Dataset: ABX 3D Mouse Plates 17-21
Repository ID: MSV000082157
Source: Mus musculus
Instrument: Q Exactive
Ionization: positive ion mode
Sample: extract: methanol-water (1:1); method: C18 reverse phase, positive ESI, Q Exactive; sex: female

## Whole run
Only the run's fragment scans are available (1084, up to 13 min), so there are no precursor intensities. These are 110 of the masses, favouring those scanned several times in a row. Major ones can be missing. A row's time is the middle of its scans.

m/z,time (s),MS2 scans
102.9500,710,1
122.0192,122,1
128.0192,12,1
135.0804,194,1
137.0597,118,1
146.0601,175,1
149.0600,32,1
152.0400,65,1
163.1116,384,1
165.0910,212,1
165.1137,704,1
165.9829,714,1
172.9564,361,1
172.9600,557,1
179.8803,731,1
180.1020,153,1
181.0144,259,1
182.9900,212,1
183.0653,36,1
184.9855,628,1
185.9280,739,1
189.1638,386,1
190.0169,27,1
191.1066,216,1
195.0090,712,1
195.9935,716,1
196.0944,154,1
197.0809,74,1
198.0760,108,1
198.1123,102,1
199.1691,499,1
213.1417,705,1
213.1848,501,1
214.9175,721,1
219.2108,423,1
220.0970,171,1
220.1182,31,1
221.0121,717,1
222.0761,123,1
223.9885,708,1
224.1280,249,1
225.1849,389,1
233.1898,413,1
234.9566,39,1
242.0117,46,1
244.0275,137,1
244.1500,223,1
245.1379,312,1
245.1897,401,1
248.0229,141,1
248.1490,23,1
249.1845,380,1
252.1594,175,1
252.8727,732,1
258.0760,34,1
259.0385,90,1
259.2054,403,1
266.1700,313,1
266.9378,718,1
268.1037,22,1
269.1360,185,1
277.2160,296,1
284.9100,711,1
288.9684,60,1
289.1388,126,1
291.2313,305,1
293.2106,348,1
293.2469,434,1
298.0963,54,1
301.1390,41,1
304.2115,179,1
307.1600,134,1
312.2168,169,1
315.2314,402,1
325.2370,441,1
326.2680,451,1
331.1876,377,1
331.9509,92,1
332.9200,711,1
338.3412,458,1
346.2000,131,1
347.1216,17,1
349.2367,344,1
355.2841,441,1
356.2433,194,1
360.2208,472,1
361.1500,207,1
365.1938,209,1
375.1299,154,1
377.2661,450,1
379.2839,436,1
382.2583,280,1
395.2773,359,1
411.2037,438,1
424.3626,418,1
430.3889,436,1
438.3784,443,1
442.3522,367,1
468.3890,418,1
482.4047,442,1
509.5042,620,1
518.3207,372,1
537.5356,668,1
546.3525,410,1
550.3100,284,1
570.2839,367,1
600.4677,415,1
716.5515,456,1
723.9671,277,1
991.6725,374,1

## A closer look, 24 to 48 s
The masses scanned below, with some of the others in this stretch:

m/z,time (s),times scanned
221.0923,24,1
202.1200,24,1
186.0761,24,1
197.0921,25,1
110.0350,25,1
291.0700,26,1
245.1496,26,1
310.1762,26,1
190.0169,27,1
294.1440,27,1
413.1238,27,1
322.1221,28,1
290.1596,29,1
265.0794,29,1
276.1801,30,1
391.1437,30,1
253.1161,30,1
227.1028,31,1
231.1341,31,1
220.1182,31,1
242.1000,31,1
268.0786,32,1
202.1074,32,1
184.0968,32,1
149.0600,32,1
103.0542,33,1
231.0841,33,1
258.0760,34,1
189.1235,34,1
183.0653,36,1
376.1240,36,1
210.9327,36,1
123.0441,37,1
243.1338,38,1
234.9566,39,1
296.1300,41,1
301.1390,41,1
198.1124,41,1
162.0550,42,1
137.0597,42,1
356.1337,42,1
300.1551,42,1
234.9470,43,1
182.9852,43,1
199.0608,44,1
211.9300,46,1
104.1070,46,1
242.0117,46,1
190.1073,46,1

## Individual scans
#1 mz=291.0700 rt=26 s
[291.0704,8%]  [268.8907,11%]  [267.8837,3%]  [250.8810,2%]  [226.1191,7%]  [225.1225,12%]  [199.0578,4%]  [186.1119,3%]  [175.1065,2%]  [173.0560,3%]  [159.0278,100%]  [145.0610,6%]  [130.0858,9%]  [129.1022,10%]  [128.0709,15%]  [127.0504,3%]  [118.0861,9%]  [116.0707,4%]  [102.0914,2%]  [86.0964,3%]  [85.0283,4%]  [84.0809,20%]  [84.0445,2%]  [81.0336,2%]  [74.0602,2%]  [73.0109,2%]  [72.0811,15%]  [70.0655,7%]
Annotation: Best ion formula, uncertain: C10H12N4NaO5+. Estimated probability 0.66.
Ranked candidates for C10H12N4O5 [M+Na]+: 38% Inosine, O=c1nc[nH]c2c1ncn2C1OC(CO)C(O)C1O; 62% other
Peak assignments: 70.0655: C4H8N+; 72.0811: C4H10N+; 84.0809: C5H10N+; 128.0709: C6H10NO2+ (loss of C4H2N3NaO3); 145.0610: C5H9N2O3+ (loss of C5H3N2NaO2); 159.0278: C5H4N4NaO+ (loss of C5H8O4); 291.0704: C10H12N4NaO5+ precursor

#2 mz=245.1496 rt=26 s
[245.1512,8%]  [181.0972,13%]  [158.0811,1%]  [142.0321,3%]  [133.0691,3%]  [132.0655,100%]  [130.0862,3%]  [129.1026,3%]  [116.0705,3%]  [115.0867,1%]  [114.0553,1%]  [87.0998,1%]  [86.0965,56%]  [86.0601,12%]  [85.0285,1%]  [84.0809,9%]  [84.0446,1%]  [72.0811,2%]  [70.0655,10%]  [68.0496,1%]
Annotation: [M+H]+ of C11H20N2O4; a weak lead is CC(C)CC(N)C(=O)N1CC(O)CC1C(=O)O or something close to it. Estimated probability 0.69. Likely class: Carboxylic acids and derivatives.
Peak assignments: 70.0655: C4H8N+ (loss of C7H13NO4); 84.0809: C5H10N+ (loss of C6H11NO4); 86.0601: C4H8NO+ (loss of C7H13NO3); 86.0965: C5H12N+ (loss of C6H9NO4); 132.0655: C5H10NO3+ (loss of C6H11NO); 181.0972: C9H13N2O2+; 245.1512: C11H21N2O4+ precursor

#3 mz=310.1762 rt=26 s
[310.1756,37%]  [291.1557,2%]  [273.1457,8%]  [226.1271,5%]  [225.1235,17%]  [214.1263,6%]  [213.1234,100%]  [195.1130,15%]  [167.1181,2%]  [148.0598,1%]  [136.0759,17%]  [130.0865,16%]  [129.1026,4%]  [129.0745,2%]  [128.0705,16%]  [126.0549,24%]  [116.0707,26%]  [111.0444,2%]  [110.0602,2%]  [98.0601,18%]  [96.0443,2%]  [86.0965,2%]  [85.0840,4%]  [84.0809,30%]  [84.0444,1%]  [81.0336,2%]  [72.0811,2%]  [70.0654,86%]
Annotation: Likely Pro-Pro-Pro, O=C(O)C1CCCN1C(=O)C1CCCN1C(=O)C1CCCN1 or a close isomer (C15H23N3O4, [M+H]+). Estimated probability 0.75. Likely class: Polypeptides.
Peak assignments: 70.0654: C4H8N+; 84.0809: C5H10N+; 98.0601: C5H8NO+; 116.0707: C5H10NO2+ (loss of C10H14N2O2); 126.0549: C6H8NO2+ (loss of C9H16N2O2); 128.0705: C6H10NO2+ (loss of C9H14N2O2); 129.1026: C6H13N2O+ (loss of C9H11NO3); 130.0865: C6H12NO2+ (loss of C9H12N2O2); 136.0759: C8H10NO+ (loss of C7H14N2O3); 195.1130: C10H15N2O2+ (loss of C5H9NO2); 213.1234: C10H17N2O3+ (loss of C5H7NO); 225.1235: C11H17N2O3+ (loss of C4H7NO); 310.1756: C15H24N3O4+ precursor

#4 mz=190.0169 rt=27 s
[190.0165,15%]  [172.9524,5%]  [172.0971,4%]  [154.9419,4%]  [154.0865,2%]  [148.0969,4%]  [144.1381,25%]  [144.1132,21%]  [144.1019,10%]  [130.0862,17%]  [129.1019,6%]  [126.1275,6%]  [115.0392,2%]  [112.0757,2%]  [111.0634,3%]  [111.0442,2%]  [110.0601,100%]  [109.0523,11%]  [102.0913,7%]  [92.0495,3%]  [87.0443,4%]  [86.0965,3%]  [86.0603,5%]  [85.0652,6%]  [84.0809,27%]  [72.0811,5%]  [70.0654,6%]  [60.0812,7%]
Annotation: Best ion formula, uncertain: C6H8NO4S+. This spectrum alone may not be enough to confirm it. Estimated probability 0.76.
Ranked candidates for C6H7NO4S [M+H]+: 7% 2-Aminophenyl sulfate, Nc1ccccc1OS(=O)(=O)O; 5% 4-aminophenyl hydrogen sulfate, Nc1ccc(OS(=O)(=O)O)cc1; 88% other
Peak assignments: 70.0654: C4H8N+ (loss of C2O4S); 86.0603: C4H8NO+ (loss of C2O3S); 109.0523: C6H7NO+•; 110.0601: C6H8NO+ (loss of SO3); 190.0165: C6H8NO4S+ precursor

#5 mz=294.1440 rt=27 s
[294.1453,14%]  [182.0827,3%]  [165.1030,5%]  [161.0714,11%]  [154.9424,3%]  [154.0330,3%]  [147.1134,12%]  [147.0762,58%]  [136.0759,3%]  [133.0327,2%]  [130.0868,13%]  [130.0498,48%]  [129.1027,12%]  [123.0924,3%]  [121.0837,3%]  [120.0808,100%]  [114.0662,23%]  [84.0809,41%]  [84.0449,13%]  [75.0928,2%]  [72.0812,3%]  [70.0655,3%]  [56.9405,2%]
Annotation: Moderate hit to Phe-Gln, NC(=O)CCC(NC(=O)C(N)Cc1ccccc1)C(=O)O; C14H19N3O4 as [M+H]+. The formula is firmer than the structure. Class: Organic acids and derivatives / Carboxylic acids and derivatives.
Peak assignments: 84.0449: C4H6NO+; 84.0809: C5H10N+; 120.0808: C8H10N+ (loss of C6H10N2O4); 129.1027: C6H13N2O+ (loss of C8H7NO3); 130.0498: C5H8NO3+ (loss of C9H12N2O); 130.0868: C6H12NO2+ (loss of C8H8N2O2); 147.0762: C5H11N2O3+ (loss of C9H9NO); 147.1134: C6H15N2O2+ (loss of C8H5NO2); 165.1030: C9H13N2O+ (loss of C5H7NO3); 294.1453: C14H20N3O4+ precursor

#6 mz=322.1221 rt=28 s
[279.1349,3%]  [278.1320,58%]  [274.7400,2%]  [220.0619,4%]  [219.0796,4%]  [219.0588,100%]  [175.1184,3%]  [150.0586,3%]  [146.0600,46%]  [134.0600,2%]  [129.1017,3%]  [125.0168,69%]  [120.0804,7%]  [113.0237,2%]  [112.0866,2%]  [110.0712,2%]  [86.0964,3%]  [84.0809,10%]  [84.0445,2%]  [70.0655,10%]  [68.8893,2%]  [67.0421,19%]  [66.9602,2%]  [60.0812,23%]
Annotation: Mass differences fit CO2 to 278.1320. Candidate ion formulas, none certain: C15H20N3O3S+, score 0.52. If right, neutral C15H19N3O3S, [M+H]+. Under C15H20N3O3S+: fragments: 278.1320 C14H20N3OS+, 219.0796 C8H15N2O3S+, 219.0588 C11H11N2OS+, 146.0600 C9H8NO+, 125.0168 C5H5N2S+, 120.0804 C8H10N+, 84.0809 C5H10N+, 70.0655 C4H8N+, 60.0812 C3H10N+. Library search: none.

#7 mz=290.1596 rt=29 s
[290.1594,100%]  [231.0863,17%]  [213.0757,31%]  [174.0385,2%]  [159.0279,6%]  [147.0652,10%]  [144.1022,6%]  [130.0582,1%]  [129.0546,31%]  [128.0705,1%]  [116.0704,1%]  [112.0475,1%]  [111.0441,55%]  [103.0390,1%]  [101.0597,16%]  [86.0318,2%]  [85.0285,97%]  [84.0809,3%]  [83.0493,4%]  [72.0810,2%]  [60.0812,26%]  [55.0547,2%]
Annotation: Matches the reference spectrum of CAR 6:1;O2: C13H23NO6, ion [M+H]+. Belongs to acylcarnitine.
Peak assignments: 55.0547: C4H7+; 60.0812: C3H10N+; 83.0493: C5H7O+; 85.0285: C4H5O2+; 101.0597: C5H9O2+ (loss of C8H15NO4); 103.0390: C4H7O3+ (loss of C9H17NO3); 111.0441: C6H7O2+ (loss of C7H17NO4); 129.0546: C6H9O3+ (loss of C7H15NO3); 144.1022: C7H14NO2+ (loss of C6H10O4); 213.0757: C10H13O5+; 231.0863: C10H15O6+ (loss of C3H9N); 290.1594: C13H24NO6+ precursor

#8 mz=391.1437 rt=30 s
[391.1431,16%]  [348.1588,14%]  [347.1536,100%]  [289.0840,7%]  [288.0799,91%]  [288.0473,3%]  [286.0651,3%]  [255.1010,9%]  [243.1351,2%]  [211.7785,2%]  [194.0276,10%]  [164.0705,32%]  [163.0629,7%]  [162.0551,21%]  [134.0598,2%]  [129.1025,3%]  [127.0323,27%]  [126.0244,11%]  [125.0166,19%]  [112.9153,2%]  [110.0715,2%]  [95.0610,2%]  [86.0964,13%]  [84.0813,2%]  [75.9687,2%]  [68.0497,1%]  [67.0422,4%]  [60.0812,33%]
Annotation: Mass differences fit CO2 to 347.1536. Small ions: 86.0964 C5H12N+, 60.0812 C3H10N+. Candidate ion formulas, none certain: C18H23N4O4S+, score 0.24. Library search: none.

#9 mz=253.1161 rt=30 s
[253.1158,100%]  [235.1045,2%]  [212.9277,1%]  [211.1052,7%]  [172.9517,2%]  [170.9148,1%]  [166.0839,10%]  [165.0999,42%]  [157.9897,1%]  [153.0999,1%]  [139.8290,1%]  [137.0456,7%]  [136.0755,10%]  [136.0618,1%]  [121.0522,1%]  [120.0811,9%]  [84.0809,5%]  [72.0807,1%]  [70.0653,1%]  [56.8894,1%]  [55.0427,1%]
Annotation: [M+Na]+ of C10H18N2O4; best candidate, uncertain: N,N'-Diacetyl-lysine, CC(=O)NCCCCC(NC(C)=O)C(=O)O. Estimated probability 0.70. Likely class: Carboxylic acids and derivatives.
Ranked candidates for C10H18N2O4 [M+Na]+: 70% N,N'-Diacetyl-lysine, CC(=O)NCCCCC(NC(C)=O)C(=O)O; 30% other
Peak assignments: 84.0809: C5H10N+ (loss of C5H8NNaO4); 120.0811: C8H10N+; 136.0755: C8H10NO+; 165.0999: C7H14N2NaO+ (loss of C3H4O3); 166.0839: C7H13NNaO2+ (loss of C3H5NO2); 211.1052: C8H16N2NaO3+ (loss of C2H2O); 253.1158: C10H18N2NaO4+ precursor

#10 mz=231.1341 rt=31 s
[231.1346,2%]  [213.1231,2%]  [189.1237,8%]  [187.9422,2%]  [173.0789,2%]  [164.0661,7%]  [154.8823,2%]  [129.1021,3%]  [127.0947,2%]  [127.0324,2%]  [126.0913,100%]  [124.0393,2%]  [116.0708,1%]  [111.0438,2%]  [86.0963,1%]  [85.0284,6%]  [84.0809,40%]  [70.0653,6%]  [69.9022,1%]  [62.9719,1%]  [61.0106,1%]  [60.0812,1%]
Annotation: Elutes with scan 9, and together they fit one molecule, C10H18N2O4, as [M+Na]+ there and [M+H]+ here. Likely N,N'-Diacetyl-lysine, CC(=O)NCCCCC(NC(C)=O)C(=O)O (C10H18N2O4, [M+H]+). Estimated probability 0.75. Likely class: Carboxylic acids and derivatives.
Ranked candidates for C10H18N2O4 [M+H]+: 75% N,N'-Diacetyl-lysine, CC(=O)NCCCCC(NC(C)=O)C(=O)O; 25% other
Peak assignments: 70.0653: C4H8N+ (loss of C6H11NO4); 84.0809: C5H10N+ (loss of C5H9NO4); 85.0284: C4H5O2+ (loss of C6H14N2O2); 126.0913: C7H12NO+ (loss of C3H7NO3); 189.1237: C8H17N2O3+ (loss of C2H2O); 231.1346: C10H19N2O4+ precursor

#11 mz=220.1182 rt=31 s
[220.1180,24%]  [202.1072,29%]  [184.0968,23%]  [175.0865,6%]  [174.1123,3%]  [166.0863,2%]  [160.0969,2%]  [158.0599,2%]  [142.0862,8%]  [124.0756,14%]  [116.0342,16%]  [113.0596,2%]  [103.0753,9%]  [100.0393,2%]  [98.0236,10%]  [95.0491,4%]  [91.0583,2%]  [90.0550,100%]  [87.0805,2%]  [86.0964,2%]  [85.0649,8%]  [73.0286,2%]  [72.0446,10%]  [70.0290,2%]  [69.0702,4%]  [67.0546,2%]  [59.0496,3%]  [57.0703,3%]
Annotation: Level 2: pantothenic acid | C9H17NO5 | [M+H]+ | N(CCC(=O)O)C(=O)C(O)C(C)(C)CO. Belongs to Organooxygen compounds.
Peak assignments: 57.0703: C4H9+ (loss of C5H9NO5); 59.0496: C3H7O+ (loss of C6H11NO4); 67.0546: C5H7+ (loss of C4H11NO5); 69.0702: C5H9+ (loss of C4H9NO5); 70.0290: C3H4NO+ (loss of C6H14O4); 72.0446: C3H6NO+ (loss of C6H12O4); 73.0286: C3H5O2+ (loss of C6H13NO3); 85.0649: C5H9O+ (loss of C4H9NO4); 86.0964: C5H12N+ (loss of C4H6O5); 87.0805: C5H11O+ (loss of C4H7NO4); 90.0550: C3H8NO2+ (loss of C6H10O3); 95.0491: C6H7O+; 98.0236: C4H4NO2+; 100.0393: C4H6NO2+ (loss of C5H12O3); 103.0753: C5H11O2+ (*C(O)C(C)(C)CO); 113.0596: C6H9O2+ (loss of C3H9NO3); 116.0342: C4H6NO3+ (*C(=O)NCCC(=O)O); 124.0756: C7H10NO+; 142.0862: C7H12NO2+ (loss of C2H6O3); 160.0969: C7H14NO3+ (*CNC(=O)C(O)C(C)(C)CO); 166.0863: C9H12NO2+ (loss of 3 H2O); 174.1123: C8H16NO3+ (loss of CH2O2); 184.0968: C9H14NO3+ (loss of 2 H2O); 202.1072: C9H16NO4+ (loss of H2O); 220.1180: C9H18NO5+ precursor

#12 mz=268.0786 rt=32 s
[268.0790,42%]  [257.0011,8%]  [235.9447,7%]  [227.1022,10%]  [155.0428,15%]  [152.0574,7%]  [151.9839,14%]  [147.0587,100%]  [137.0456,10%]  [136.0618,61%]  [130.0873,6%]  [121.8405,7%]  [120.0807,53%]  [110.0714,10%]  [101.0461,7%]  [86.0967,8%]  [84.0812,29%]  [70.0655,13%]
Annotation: C8H18N3O3S2+; most likely C8H17N3O3S2 as [M+H]+. No structure assigned. Estimated probability 0.88. Likely class: Carboxylic acids and derivatives. A better scan would help confirm this.
Ranked candidates for C8H17N3O3S2 [M+H]+: 17% NCCC(=O)NCCSSCC(N)C(=O)O (in silico); 83% other
Peak assignments: 70.0655: C4H8N+ (loss of C4H10N2O3S2); 84.0812: C5H10N+ (loss of C3H8N2O3S2); 86.0967: C5H12N+ (loss of C3H6N2O3S2); 110.0714: C5H8N3+; 120.0807: C8H10N+; 137.0456: C5H13S2+ (loss of C3H5N3O3); 147.0587: C5H11N2OS+ (loss of C3H7NO2S); 151.9839: C3H6NO2S2+ (loss of C5H12N2O); 268.0790: C8H18N3O3S2+ precursor

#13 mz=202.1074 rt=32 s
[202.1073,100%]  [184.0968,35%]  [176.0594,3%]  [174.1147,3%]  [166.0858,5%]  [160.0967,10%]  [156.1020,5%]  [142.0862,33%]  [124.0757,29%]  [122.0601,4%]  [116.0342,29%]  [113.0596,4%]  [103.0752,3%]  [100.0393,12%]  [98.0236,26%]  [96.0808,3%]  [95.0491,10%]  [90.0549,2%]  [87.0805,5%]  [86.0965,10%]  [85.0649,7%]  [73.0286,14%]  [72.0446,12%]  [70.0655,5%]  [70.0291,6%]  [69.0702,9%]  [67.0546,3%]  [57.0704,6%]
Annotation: Comes out with scan 11, and together they fit one molecule, C9H17NO5, as [M+H]+ there and [M+H-H2O]+ here. That would make the ion C9H16NO4+.
Peak assignments: 57.0704: C4H9+ (loss of C5H7NO4); 67.0546: C5H7+ (loss of C4H9NO4); 69.0702: C5H9+ (loss of C4H7NO4); 70.0291: C3H4NO+ (loss of C6H12O3); 70.0655: C4H8N+ (loss of C5H8O4); 72.0446: C3H6NO+ (loss of C6H10O3); 73.0286: C3H5O2+ (loss of C6H11NO2); 85.0649: C5H9O+ (loss of C4H7NO3); 86.0965: C5H12N+ (loss of C4H4O4); 87.0805: C5H11O+ (loss of C4H5NO3); 90.0549: C3H8NO2+ (loss of C6H8O2); 95.0491: C6H7O+ (loss of C3H9NO3); 96.0808: C6H10N+ (loss of C3H6O4); 98.0236: C4H4NO2+ (loss of C5H12O2); 100.0393: C4H6NO2+ (loss of C5H10O2); 103.0752: C5H11O2+ (loss of C4H5NO2); 113.0596: C6H9O2+ (loss of C3H7NO2); 116.0342: C4H6NO3+ (loss of C5H10O); 122.0601: C7H8NO+; 124.0757: C7H10NO+ (loss of C2H6O3); 142.0862: C7H12NO2+ (loss of C2H4O2); 156.1020: C8H14NO2+ (loss of CH2O2); 160.0967: C7H14NO3+ (loss of C2H2O); 166.0858: C9H12NO2+ (loss of 2 H2O); 184.0968: C9H14NO3+ (loss of H2O); 202.1073: C9H16NO4+ precursor

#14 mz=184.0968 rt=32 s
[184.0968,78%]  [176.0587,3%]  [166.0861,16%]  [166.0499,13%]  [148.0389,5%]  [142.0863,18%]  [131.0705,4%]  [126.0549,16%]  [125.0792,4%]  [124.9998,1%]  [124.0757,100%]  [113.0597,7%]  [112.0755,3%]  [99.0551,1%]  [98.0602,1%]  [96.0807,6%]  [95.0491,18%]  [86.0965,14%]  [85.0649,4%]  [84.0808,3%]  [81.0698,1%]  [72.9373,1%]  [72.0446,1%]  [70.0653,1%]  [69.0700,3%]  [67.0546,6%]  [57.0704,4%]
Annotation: Appears at about the same time as scan 11, and together they fit one molecule, C9H17NO5, as [M+H]+ there and [M+H-2H2O]+ here. That would make the ion C9H14NO3+.
Peak assignments: 57.0704: C4H9+ (loss of C5H5NO3); 67.0546: C5H7+ (loss of C4H7NO3); 85.0649: C5H9O+ (loss of C4H5NO2); 86.0965: C5H12N+ (loss of C4H2O3); 95.0491: C6H7O+ (loss of C3H7NO2); 96.0807: C6H10N+ (loss of C3H4O3); 113.0597: C6H9O2+ (loss of C3H5NO); 124.0757: C7H10NO+ (loss of C2H4O2); 126.0549: C6H8NO2+ (loss of C3H6O); 131.0705: C6H11O3+ (loss of C3H3N); 142.0863: C7H12NO2+ (loss of C2H2O); 166.0861: C9H12NO2+ (loss of H2O); 184.0968: C9H14NO3+ precursor

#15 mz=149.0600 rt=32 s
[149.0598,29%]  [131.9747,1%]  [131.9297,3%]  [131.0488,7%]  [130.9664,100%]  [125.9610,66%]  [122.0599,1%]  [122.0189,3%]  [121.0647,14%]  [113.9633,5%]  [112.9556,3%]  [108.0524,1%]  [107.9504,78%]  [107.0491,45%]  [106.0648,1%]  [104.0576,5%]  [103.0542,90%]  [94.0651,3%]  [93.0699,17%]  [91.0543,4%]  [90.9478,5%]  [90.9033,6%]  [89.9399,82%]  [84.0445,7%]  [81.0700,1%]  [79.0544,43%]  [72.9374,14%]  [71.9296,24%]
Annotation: C9H9O2+; most likely C9H8O2 as [M+H]+. No structure assigned.

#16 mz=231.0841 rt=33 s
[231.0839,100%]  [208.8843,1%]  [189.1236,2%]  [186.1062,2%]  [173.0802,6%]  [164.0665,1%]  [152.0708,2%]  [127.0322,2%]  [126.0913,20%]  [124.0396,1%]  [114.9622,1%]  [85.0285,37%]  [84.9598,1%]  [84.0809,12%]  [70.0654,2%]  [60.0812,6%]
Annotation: Small ions: 152.0708 C8H10NO2+, 126.0913 C7H12NO+, 84.0809 C5H10N+, 70.0654 C4H8N+, 60.0812 C3H10N+. Possible markers: 84.0809 (lysine or pipecolate immonium). Formula: undetermined. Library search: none.

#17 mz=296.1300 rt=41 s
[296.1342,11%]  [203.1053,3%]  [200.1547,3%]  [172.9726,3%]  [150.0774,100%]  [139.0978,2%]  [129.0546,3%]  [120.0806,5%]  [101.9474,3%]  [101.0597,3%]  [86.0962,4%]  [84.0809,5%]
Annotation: Small ions: 150.0774 C6H8N5+, 120.0806 C8H10N+, 84.0809 C5H10N+. Formula: undetermined. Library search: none.

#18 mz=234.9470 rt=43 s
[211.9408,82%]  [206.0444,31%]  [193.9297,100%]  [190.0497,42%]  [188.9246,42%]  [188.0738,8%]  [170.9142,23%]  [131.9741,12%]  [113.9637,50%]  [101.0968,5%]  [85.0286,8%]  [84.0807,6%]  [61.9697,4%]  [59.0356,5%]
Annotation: Reads as inorganic or metal-containing ion. Estimated probability 0.80.

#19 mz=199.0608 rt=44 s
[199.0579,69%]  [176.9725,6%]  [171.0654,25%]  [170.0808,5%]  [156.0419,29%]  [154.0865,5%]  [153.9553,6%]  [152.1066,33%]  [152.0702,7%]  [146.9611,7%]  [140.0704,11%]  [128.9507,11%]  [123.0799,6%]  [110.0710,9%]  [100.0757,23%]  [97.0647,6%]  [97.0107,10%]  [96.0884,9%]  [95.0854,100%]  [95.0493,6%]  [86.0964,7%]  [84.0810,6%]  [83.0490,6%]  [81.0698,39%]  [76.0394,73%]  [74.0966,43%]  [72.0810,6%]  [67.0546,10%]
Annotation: Mass differences fit CO to 171.0654. Small ions: 171.0654 C8H11O4+, 97.0647 C6H9O+, 95.0854 C7H11+, 95.0493 C6H7O+, 83.0490 C5H7O+, 81.0698 C6H9+, 76.0394 C2H6NO2+, 67.0546 C5H7+. Formula: undetermined. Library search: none.

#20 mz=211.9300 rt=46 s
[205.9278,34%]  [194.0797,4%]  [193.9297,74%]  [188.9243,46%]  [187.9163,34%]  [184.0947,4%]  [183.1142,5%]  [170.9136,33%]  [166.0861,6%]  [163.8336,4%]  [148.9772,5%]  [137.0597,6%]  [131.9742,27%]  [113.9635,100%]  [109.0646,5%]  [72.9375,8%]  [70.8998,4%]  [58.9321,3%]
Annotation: Reads as inorganic or metal-containing ion. Estimated probability 0.80.

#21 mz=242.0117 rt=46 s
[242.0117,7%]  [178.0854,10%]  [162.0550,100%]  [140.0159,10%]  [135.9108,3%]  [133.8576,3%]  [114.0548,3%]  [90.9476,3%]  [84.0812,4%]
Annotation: Best ion formula, uncertain: C9H8NO5S+. Estimated probability 0.72.
Peak assignments: 140.0159: C6H6NOS+ (loss of C3H2O4); 162.0550: C9H8NO2+ (loss of SO3); 242.0117: C9H8NO5S+ precursor

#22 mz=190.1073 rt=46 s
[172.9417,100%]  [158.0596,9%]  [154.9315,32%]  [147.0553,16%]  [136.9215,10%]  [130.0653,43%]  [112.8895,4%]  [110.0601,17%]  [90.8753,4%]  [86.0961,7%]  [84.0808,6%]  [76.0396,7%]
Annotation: Best ion formula, uncertain: C8H16NO4+. Much of the strong signal is not assigned to this ion.

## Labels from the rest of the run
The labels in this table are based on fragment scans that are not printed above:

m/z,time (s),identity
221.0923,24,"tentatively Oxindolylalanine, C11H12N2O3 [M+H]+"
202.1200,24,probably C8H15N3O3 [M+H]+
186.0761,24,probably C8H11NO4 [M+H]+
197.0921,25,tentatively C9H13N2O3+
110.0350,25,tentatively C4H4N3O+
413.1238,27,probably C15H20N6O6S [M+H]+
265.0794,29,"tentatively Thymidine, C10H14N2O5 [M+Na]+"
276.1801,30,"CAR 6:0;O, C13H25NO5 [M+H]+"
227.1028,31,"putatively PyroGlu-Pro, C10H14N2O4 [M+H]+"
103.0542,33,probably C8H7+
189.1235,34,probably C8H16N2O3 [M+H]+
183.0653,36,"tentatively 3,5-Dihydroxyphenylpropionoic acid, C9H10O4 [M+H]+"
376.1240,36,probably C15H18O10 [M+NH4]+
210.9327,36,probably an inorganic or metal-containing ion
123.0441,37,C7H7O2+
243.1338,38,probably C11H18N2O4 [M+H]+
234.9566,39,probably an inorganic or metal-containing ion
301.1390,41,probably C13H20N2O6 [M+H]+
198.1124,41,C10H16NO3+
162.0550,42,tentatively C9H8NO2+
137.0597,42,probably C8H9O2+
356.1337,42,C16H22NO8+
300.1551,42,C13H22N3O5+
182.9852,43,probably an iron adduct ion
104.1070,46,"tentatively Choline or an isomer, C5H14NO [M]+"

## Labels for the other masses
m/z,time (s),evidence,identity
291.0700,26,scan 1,tentatively C10H12N4NaO5+
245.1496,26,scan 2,"tentatively CC(C)CC(N)C(=O)N1CC(O)CC1C(=O)O or an isomer, C11H20N2O4 [M+H]+"
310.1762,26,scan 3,"likely Pro-Pro-Pro or an isomer, C15H23N3O4 [M+H]+"
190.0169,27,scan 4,tentatively C6H8NO4S+
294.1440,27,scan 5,"tentatively Phe-Gln or an isomer, C14H19N3O4 [M+H]+"
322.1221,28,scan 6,no label
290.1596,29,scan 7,"putatively CAR 6:1;O2, C13H23NO6 [M+H]+"
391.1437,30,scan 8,no label
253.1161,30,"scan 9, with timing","probably [M+Na]+ of the molecule that gives 231.1341 (likely N,N'-Diacetyl-lysine)"
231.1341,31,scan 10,"likely N,N'-Diacetyl-lysine, C10H18N2O4 [M+H]+"
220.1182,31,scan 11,"putatively pantothenic acid, C9H17NO5 [M+H]+"
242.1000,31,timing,probably [M+Na]+ of the molecule that gives 220.1182 (putatively pantothenic acid)
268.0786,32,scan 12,probably C8H17N3O3S2 [M+H]+
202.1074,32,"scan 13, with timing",probably [M+H-H2O]+ of the molecule that gives 220.1182 (putatively pantothenic acid)
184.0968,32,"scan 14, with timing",probably [M+H-2H2O]+ of the molecule that gives 220.1182 (putatively pantothenic acid)
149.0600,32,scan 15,probably C9H8O2 [M+H]+
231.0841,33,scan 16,no label
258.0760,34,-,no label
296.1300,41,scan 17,no label
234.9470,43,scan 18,probably an inorganic or metal-containing ion
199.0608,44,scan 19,no label
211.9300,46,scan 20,probably an inorganic or metal-containing ion
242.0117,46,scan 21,tentatively C9H8NO5S+
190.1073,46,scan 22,tentatively C8H16NO4+ (the spectrum may be mixed)

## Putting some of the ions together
- At 31 s, 2 masses probably come from one molecule, likely N,N'-Diacetyl-lysine (C10H18N2O4): 231.1341 [M+H]+ and 253.1161 [M+Na]+.
- At 31 s, 4 masses probably come from one molecule, putatively pantothenic acid (C9H17NO5): 220.1182 [M+H]+, 242.1000 [M+Na]+, 202.1074 [M+H-H2O]+ and 184.0968 [M+H-2H2O]+.